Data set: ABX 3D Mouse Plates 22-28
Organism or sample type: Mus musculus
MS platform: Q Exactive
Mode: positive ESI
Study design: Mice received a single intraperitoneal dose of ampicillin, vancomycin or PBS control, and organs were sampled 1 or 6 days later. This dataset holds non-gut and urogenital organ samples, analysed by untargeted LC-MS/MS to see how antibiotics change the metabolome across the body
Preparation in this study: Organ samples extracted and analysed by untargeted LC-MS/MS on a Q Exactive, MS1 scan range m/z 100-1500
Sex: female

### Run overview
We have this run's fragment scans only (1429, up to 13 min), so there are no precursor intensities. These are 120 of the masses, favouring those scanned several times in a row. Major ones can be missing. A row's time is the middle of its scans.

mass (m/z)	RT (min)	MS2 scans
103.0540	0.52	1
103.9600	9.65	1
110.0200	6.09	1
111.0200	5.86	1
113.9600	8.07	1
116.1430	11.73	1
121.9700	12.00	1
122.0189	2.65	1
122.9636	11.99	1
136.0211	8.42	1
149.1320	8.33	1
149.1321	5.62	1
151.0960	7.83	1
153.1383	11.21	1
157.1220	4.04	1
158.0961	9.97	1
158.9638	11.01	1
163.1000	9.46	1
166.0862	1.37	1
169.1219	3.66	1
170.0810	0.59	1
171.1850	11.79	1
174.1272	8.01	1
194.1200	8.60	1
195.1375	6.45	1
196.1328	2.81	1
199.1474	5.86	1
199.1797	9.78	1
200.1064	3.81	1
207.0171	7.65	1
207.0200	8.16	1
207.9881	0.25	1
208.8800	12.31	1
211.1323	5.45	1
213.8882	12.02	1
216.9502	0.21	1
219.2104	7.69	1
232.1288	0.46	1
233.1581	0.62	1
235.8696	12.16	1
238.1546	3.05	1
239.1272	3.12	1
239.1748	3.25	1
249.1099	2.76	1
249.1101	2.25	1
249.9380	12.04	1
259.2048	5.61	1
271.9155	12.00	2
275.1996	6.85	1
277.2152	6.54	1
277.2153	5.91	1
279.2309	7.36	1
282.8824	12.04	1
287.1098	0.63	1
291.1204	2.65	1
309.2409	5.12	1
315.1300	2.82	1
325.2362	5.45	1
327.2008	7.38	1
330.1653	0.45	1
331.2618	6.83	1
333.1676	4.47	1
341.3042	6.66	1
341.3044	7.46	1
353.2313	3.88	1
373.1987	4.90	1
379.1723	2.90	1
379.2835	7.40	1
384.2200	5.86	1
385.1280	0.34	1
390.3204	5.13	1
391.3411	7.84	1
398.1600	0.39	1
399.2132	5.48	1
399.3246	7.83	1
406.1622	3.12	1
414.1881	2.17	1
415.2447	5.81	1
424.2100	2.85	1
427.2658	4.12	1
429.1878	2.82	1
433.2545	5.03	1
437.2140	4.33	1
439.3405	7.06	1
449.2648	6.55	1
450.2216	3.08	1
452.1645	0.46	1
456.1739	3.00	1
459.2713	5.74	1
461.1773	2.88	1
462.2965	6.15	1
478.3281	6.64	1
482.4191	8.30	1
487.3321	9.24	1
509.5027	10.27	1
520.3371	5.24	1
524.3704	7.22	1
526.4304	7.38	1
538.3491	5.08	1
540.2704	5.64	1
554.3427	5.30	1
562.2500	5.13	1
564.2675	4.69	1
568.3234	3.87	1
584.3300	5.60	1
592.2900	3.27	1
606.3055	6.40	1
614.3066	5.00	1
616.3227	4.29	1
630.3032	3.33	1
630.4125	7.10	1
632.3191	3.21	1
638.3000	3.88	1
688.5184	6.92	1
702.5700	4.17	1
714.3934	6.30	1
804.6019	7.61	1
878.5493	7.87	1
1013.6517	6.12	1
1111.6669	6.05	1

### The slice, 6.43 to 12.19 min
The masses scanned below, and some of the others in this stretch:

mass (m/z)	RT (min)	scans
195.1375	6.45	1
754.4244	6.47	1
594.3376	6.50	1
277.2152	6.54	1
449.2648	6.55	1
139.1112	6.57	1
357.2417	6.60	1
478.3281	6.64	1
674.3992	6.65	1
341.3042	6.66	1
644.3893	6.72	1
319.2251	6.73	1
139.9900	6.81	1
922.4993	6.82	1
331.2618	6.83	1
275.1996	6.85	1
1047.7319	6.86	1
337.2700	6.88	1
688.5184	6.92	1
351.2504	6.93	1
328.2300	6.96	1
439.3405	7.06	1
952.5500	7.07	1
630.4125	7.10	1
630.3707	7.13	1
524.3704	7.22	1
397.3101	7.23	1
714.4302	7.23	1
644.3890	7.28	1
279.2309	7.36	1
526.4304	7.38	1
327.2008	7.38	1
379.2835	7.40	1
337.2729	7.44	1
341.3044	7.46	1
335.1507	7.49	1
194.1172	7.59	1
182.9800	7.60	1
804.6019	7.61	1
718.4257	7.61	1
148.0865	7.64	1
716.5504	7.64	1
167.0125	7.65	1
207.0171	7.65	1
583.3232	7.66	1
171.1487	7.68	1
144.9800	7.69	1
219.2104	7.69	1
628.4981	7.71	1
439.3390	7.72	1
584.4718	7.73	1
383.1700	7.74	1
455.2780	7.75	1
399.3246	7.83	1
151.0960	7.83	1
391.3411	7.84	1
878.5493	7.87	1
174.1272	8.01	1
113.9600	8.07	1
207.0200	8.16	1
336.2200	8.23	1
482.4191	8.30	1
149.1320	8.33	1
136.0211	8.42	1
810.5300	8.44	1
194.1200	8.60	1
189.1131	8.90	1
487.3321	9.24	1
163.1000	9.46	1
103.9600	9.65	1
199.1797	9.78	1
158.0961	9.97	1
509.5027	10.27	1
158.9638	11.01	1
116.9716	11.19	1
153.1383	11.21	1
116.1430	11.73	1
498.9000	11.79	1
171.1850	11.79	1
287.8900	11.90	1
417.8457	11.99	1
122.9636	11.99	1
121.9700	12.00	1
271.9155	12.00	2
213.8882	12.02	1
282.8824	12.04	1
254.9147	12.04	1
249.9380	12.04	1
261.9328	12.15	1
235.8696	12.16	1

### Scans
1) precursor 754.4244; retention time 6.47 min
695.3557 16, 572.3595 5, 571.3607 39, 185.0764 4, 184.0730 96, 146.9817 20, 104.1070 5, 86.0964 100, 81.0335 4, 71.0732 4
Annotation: Assigned ions: 146.9817 C2H5NaO4P+, 86.0964 C5H12N+. Tentative composition C37H66NNaO11P+. Estimated probability 0.40.

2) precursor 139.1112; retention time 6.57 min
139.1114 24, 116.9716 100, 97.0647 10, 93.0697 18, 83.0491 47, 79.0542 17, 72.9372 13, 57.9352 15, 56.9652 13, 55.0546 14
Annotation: Precursor loses C3H6 to 97.0647, C2H6O to 93.0697, C4H8 to 83.0491. The ion is C9H15O+. Some main peaks are unassigned, so the spectrum may be mixed.

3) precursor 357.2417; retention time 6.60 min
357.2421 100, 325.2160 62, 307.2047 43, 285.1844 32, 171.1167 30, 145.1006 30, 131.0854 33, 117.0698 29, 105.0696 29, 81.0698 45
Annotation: Precursor loses CH4O to 325.2160. Tentatively the lipid FA 22:6;O2 methyl ester (C23H34O4, [M+H-H2O]+). Estimated probability 0.51.

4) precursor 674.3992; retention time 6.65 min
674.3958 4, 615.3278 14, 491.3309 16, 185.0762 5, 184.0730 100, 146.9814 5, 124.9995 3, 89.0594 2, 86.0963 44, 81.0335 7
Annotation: Precursor loses C3H9N to 615.3278. Tentative composition C32H62NNaO10P+. Another ion of the same compound would help confirm this. Estimated probability 0.59.

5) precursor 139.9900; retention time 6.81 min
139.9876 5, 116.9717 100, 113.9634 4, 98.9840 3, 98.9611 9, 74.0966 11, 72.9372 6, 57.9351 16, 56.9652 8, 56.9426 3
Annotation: Likely inorganic or metal-containing ion. Estimated probability 0.80.

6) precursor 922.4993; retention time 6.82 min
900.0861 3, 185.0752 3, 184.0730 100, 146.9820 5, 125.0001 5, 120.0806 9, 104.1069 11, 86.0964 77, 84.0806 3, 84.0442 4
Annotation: By mass alone: 120.0806 C8H10N+, 104.1069 C5H14NO+, 86.0964 C5H12N+.

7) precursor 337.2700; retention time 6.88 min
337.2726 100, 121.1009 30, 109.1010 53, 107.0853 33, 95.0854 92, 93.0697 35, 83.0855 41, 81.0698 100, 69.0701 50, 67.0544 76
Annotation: Tentative composition C21H37O3+. Estimated probability 0.80.

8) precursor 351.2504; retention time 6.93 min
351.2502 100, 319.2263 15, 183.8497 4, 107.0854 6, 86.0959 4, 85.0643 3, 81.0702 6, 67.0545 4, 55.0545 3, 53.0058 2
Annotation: By mass alone: 107.0854 C8H11+, 86.0959 C5H12N+, 81.0702 C6H9+, 67.0545 C5H7+, 55.0545 C4H7+. Commonly read as 86.0959 (leucine or isoleucine immonium), though other structures fit.

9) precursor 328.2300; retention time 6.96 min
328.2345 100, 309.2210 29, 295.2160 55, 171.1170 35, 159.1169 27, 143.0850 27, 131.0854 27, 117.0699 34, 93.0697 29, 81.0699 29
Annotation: By mass alone: 117.0699 C9H9+, 93.0697 C7H9+, 81.0699 C6H9+.

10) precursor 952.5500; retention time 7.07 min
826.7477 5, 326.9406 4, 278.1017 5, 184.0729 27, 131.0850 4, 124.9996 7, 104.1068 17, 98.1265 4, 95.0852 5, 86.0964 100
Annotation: By mass alone: 104.1068 C5H14NO+, 95.0852 C7H11+, 86.0964 C5H12N+. Commonly read as 104.1068 (choline), though other structures fit.

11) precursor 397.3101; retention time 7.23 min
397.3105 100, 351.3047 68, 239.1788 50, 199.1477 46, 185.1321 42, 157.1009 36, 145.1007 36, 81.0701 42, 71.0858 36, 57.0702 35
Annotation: Precursor loses CH2O2 to 351.3047. Formula candidates: C27H41O2+ 0.89. If C27H41O2+: assigned product ions: 351.3047 C26H39+, 239.1788 C18H23+. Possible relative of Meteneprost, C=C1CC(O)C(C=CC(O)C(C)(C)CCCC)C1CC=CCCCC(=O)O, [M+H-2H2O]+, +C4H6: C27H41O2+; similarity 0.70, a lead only.

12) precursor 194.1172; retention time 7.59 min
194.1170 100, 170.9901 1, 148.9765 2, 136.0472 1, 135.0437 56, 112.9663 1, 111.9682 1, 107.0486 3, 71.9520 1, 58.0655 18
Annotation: Precursor loses C3H9N to 135.0437. Peaks explained: 135.0437 C8H7O2+, 107.0486 C7H7O+, 58.0655 C3H8N+. Tentatively (4-carboxyphenyl)methyl-trimethylazanium, C[N+](C)(C)Cc1ccc(C(=O)O)cc1 (C11H16NO2, [M]+). Estimated probability 0.58.
Ranked candidates for C11H16NO2 [M]+:
- (4-carboxyphenyl)methyl-trimethylazanium, C[N+](C)(C)Cc1ccc(C(=O)O)cc1 58%
- (3-carboxyphenyl)methyl-trimethylazanium, C[N+](C)(C)Cc1cccc(C(=O)O)c1 6%
- none of these 36%

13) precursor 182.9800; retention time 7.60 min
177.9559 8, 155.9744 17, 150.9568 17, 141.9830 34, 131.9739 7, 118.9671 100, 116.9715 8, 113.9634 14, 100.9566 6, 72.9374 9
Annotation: Likely inorganic or metal-containing ion. Estimated probability 0.80.

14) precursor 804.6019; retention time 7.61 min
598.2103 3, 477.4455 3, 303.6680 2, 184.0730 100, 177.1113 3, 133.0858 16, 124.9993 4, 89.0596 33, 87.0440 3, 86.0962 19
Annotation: By mass alone: 133.0858 C6H13O3+, 89.0596 C4H9O2+, 86.0962 C5H12N+. Commonly read as 133.0858 (polyethylene glycol unit), 89.0596 (polyethylene glycol unit), though other structures fit.

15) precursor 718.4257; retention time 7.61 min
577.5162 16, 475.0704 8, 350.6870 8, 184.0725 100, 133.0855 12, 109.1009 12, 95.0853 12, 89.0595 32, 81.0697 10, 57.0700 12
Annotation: Tentative composition C36H65NO11P+.

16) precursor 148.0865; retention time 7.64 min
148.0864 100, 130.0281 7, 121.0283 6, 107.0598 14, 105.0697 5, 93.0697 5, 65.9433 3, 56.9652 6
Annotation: Tentative composition C8H10N3+.

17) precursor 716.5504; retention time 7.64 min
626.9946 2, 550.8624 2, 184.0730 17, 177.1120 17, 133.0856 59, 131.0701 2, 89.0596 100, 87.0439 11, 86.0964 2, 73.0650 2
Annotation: Fragment formulas: 133.0856 C6H13O3+, 89.0596 C4H9O2+. [M+NH4]+ of C36H74O12; a weak lead is CCCCCCCCCCCCCCOCCOCCOCCOCCOCCOCCOCCOCCOCCOCCOCCO or something close to it. Estimated probability 0.62.

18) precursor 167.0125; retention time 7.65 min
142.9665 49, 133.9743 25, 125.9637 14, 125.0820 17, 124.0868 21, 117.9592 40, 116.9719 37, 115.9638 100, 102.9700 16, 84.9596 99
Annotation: Likely inorganic or metal-containing ion. Estimated probability 0.80.

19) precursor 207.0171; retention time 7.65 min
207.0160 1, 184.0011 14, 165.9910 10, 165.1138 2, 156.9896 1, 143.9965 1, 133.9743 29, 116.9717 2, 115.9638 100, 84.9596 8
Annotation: Likely inorganic or metal-containing ion. A better scan would help confirm this. Estimated probability 0.78.

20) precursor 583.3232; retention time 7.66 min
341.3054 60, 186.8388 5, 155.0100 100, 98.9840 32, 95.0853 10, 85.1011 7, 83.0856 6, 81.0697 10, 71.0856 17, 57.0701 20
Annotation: Fragment formulas: 341.3054 C21H41O3+, 155.0100 C3H8O5P+, 98.9840 H4O4P+, 95.0853 C7H11+, 71.0856 C5H11+, 57.0701 C4H9+. Likely the lipid LPI 18:0 (C27H53O12P, [M+H-H2O]+). Estimated probability 0.81.

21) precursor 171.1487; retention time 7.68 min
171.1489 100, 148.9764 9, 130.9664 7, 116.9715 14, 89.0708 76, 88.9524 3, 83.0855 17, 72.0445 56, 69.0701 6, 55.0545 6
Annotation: Tentatively 3-Cyclohexyl-1,1-dimethylurea, CN(C)C(=O)NC1CCCCC1 (C9H18N2O, [M+H]+). Estimated probability 0.57.
Ranked candidates for C9H18N2O [M+H]+:
- 3-Cyclohexyl-1,1-dimethylurea, CN(C)C(=O)NC1CCCCC1 57%
- none of these 43%

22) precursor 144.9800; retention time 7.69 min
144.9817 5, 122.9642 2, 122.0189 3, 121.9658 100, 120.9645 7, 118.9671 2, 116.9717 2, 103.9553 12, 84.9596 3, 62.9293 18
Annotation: Likely inorganic or metal-containing ion. Estimated probability 0.80.

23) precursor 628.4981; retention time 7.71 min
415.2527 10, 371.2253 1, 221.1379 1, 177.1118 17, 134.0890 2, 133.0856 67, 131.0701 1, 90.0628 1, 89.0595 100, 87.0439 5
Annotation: Fragments: 415.2527 C18H39O10+, 177.1118 C8H17O4+, 133.0856 C6H13O3+, 89.0595 C4H9O2+. [M+NH4]+ of C32H66O10; a weak lead is CCCCCCCCCCCCCCOCCOCCOCCOCCOCCOCCOCCOCCOCCO or something close to it. Estimated probability 0.66. Class: Organooxygen compounds.

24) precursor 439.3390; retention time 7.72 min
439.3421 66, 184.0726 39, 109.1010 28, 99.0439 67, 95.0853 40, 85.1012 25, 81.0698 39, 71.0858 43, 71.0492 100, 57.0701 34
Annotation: By mass alone: 99.0439 C5H7O2+, 95.0853 C7H11+, 81.0698 C6H9+, 71.0858 C5H11+, 71.0492 C4H7O+.

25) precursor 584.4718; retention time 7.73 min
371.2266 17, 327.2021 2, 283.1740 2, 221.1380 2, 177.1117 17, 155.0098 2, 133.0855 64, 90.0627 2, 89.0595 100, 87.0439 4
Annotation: [M+NH4]+ of C30H62O9; a weak lead is CCCCCCCCCCCCCCOCCOCCOCCOCCOCCOCCOCCOCCO or something close to it. Estimated probability 0.60.

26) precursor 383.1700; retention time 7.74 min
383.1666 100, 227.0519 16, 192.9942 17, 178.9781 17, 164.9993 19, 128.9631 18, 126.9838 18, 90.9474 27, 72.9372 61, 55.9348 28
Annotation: Reads as iron adduct ion (FeC13H33N3O6+). Estimated probability 0.82.

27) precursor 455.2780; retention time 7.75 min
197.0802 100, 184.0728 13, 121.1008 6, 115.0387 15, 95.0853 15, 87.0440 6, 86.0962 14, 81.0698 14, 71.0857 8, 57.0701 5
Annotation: By mass alone: 115.0387 C5H7O3+, 95.0853 C7H11+, 86.0962 C5H12N+, 81.0698 C6H9+, 71.0857 C5H11+.

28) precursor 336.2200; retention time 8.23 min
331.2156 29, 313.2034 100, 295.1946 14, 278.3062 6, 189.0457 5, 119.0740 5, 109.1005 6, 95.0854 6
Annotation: By mass alone: 109.1005 C8H13+, 95.0854 C7H11+.

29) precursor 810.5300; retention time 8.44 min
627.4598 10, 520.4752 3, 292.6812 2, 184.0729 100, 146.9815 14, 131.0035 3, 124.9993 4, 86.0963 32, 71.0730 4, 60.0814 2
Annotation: Peaks explained: 184.0729 C5H15NO4P+, 86.0963 C5H12N+. C44H77NO10P+; most likely C44H76NO10P as [M+H]+. No structure assigned. Estimated probability 0.90.
Ranked candidates:
- CCCCCCCCCCCCCCCC(=O)OCC(COP(=O)([O-])OCC[N+](C)(C)C)OC(=O)CCCC=CCC1C=CC(=O)C1=CC1OC1CCCCC as [M+H]+ 4%
- CCCCCC=CC=CC(=O)CCCCCCCC(=O)OC(COC(=O)CCCCCCCCc1oc(CCC)c(C)c1C)COP(=O)(O)OCC[N+](C)(C)C as [M+H]+ 3%
- CCC=CCC(O)C=CC=CCCCCCCCC(=O)OC(COC(=O)CCCCCCCCc1oc(CCC)c(C)c1C)COP(=O)(O)OCC[N+](C)(C)C as [M+H]+ 3%
- CCC=CCC(O)C=CC=CCCCCCCCC(=O)OCC(COP(=O)(O)OCC[N+](C)(C)C)OC(=O)CCCCCCCCc1oc(CCC)c(C)c1C as [M+H]+ 3%
- none of these 87%

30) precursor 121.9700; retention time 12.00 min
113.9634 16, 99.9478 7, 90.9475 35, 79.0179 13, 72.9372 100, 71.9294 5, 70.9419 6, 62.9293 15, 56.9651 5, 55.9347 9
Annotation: Likely inorganic or metal-containing ion. Estimated probability 0.80.

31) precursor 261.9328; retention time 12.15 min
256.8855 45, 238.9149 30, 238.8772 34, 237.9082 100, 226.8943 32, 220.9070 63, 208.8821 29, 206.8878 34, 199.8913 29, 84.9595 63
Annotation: Likely inorganic or metal-containing ion. Estimated probability 0.80.

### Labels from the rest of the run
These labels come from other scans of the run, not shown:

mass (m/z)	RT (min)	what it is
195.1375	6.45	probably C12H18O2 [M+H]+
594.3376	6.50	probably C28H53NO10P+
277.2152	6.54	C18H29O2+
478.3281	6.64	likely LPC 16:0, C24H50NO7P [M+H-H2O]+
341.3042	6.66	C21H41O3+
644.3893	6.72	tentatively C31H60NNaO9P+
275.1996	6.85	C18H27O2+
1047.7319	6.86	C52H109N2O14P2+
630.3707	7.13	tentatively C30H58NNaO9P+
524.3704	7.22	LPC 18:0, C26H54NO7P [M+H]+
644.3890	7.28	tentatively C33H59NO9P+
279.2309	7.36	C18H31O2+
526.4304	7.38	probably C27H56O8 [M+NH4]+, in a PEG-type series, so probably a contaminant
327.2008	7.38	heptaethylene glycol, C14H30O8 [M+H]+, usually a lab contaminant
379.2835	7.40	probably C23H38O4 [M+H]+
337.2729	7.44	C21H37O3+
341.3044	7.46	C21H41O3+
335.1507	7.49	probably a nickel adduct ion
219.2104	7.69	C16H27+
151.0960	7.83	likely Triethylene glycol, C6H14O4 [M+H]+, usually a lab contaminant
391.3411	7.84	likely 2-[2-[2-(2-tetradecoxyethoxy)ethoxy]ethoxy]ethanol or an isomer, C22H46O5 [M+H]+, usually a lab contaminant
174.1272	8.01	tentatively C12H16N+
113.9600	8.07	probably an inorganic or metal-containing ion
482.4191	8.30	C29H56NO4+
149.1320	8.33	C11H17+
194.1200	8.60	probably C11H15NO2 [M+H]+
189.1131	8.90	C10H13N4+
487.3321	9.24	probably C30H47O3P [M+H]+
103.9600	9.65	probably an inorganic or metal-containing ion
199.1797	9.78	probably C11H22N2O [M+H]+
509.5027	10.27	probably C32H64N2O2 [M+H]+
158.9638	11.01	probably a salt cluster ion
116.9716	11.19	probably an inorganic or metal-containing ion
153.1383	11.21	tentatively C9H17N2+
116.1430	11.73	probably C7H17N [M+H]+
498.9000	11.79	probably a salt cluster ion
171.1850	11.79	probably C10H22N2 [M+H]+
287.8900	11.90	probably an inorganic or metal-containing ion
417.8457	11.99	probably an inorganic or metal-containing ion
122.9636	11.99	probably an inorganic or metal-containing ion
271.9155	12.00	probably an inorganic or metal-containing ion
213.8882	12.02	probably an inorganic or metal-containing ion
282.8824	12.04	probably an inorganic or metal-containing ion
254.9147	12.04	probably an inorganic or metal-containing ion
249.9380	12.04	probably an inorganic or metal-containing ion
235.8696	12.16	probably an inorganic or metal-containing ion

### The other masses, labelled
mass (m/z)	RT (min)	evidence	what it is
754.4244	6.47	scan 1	tentatively C37H66NNaO11P+
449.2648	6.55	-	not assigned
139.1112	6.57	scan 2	probably C9H15O+ (the spectrum may be mixed)
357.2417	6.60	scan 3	tentatively FA 22:6;O2 methyl ester, C23H34O4 [M+H-H2O]+
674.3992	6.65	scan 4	tentatively C32H62NNaO10P+
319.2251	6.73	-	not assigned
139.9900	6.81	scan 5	probably an inorganic or metal-containing ion
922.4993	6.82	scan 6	not assigned
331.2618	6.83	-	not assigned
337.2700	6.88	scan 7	tentatively C21H37O3+
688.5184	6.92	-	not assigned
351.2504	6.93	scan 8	not assigned
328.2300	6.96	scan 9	not assigned
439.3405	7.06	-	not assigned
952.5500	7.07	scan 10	not assigned
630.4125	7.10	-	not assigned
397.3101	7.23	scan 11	not assigned
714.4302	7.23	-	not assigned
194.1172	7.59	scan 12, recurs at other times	tentatively (4-carboxyphenyl)methyl-trimethylazanium, C11H16NO2 [M]+, usually a lab contaminant (perhaps background, or a peak's tail)
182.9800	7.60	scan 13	probably an inorganic or metal-containing ion
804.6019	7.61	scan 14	not assigned
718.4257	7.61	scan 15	tentatively C36H65NO11P+
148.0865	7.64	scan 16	tentatively C8H10N3+
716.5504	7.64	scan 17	tentatively CCCCCCCCCCCCCCOCCOCCOCCOCCOCCOCCOCCOCCOCCOCCOCCO or an isomer, C36H74O12 [M+NH4]+, usually a lab contaminant
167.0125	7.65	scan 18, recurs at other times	probably an inorganic or metal-containing ion (perhaps background, or a peak's tail)
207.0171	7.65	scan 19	probably an inorganic or metal-containing ion
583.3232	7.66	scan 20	likely LPI 18:0, C27H53O12P [M+H-H2O]+
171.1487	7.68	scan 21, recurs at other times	tentatively 3-Cyclohexyl-1,1-dimethylurea, C9H18N2O [M+H]+ (perhaps background, or a peak's tail)
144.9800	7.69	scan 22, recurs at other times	probably an inorganic or metal-containing ion (perhaps background, or a peak's tail)
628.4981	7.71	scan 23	tentatively CCCCCCCCCCCCCCOCCOCCOCCOCCOCCOCCOCCOCCOCCO or an isomer, C32H66O10 [M+NH4]+, usually a lab contaminant
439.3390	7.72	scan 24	not assigned
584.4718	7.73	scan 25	tentatively CCCCCCCCCCCCCCOCCOCCOCCOCCOCCOCCOCCOCCO or an isomer, C30H62O9 [M+NH4]+, usually a lab contaminant
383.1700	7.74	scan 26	probably an iron adduct ion
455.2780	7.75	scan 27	not assigned
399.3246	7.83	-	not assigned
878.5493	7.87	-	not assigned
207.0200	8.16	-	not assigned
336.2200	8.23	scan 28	not assigned
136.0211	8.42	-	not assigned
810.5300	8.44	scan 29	probably C44H76NO10P [M+H]+
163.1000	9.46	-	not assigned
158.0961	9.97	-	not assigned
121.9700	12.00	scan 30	probably an inorganic or metal-containing ion
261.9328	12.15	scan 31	probably an inorganic or metal-containing ion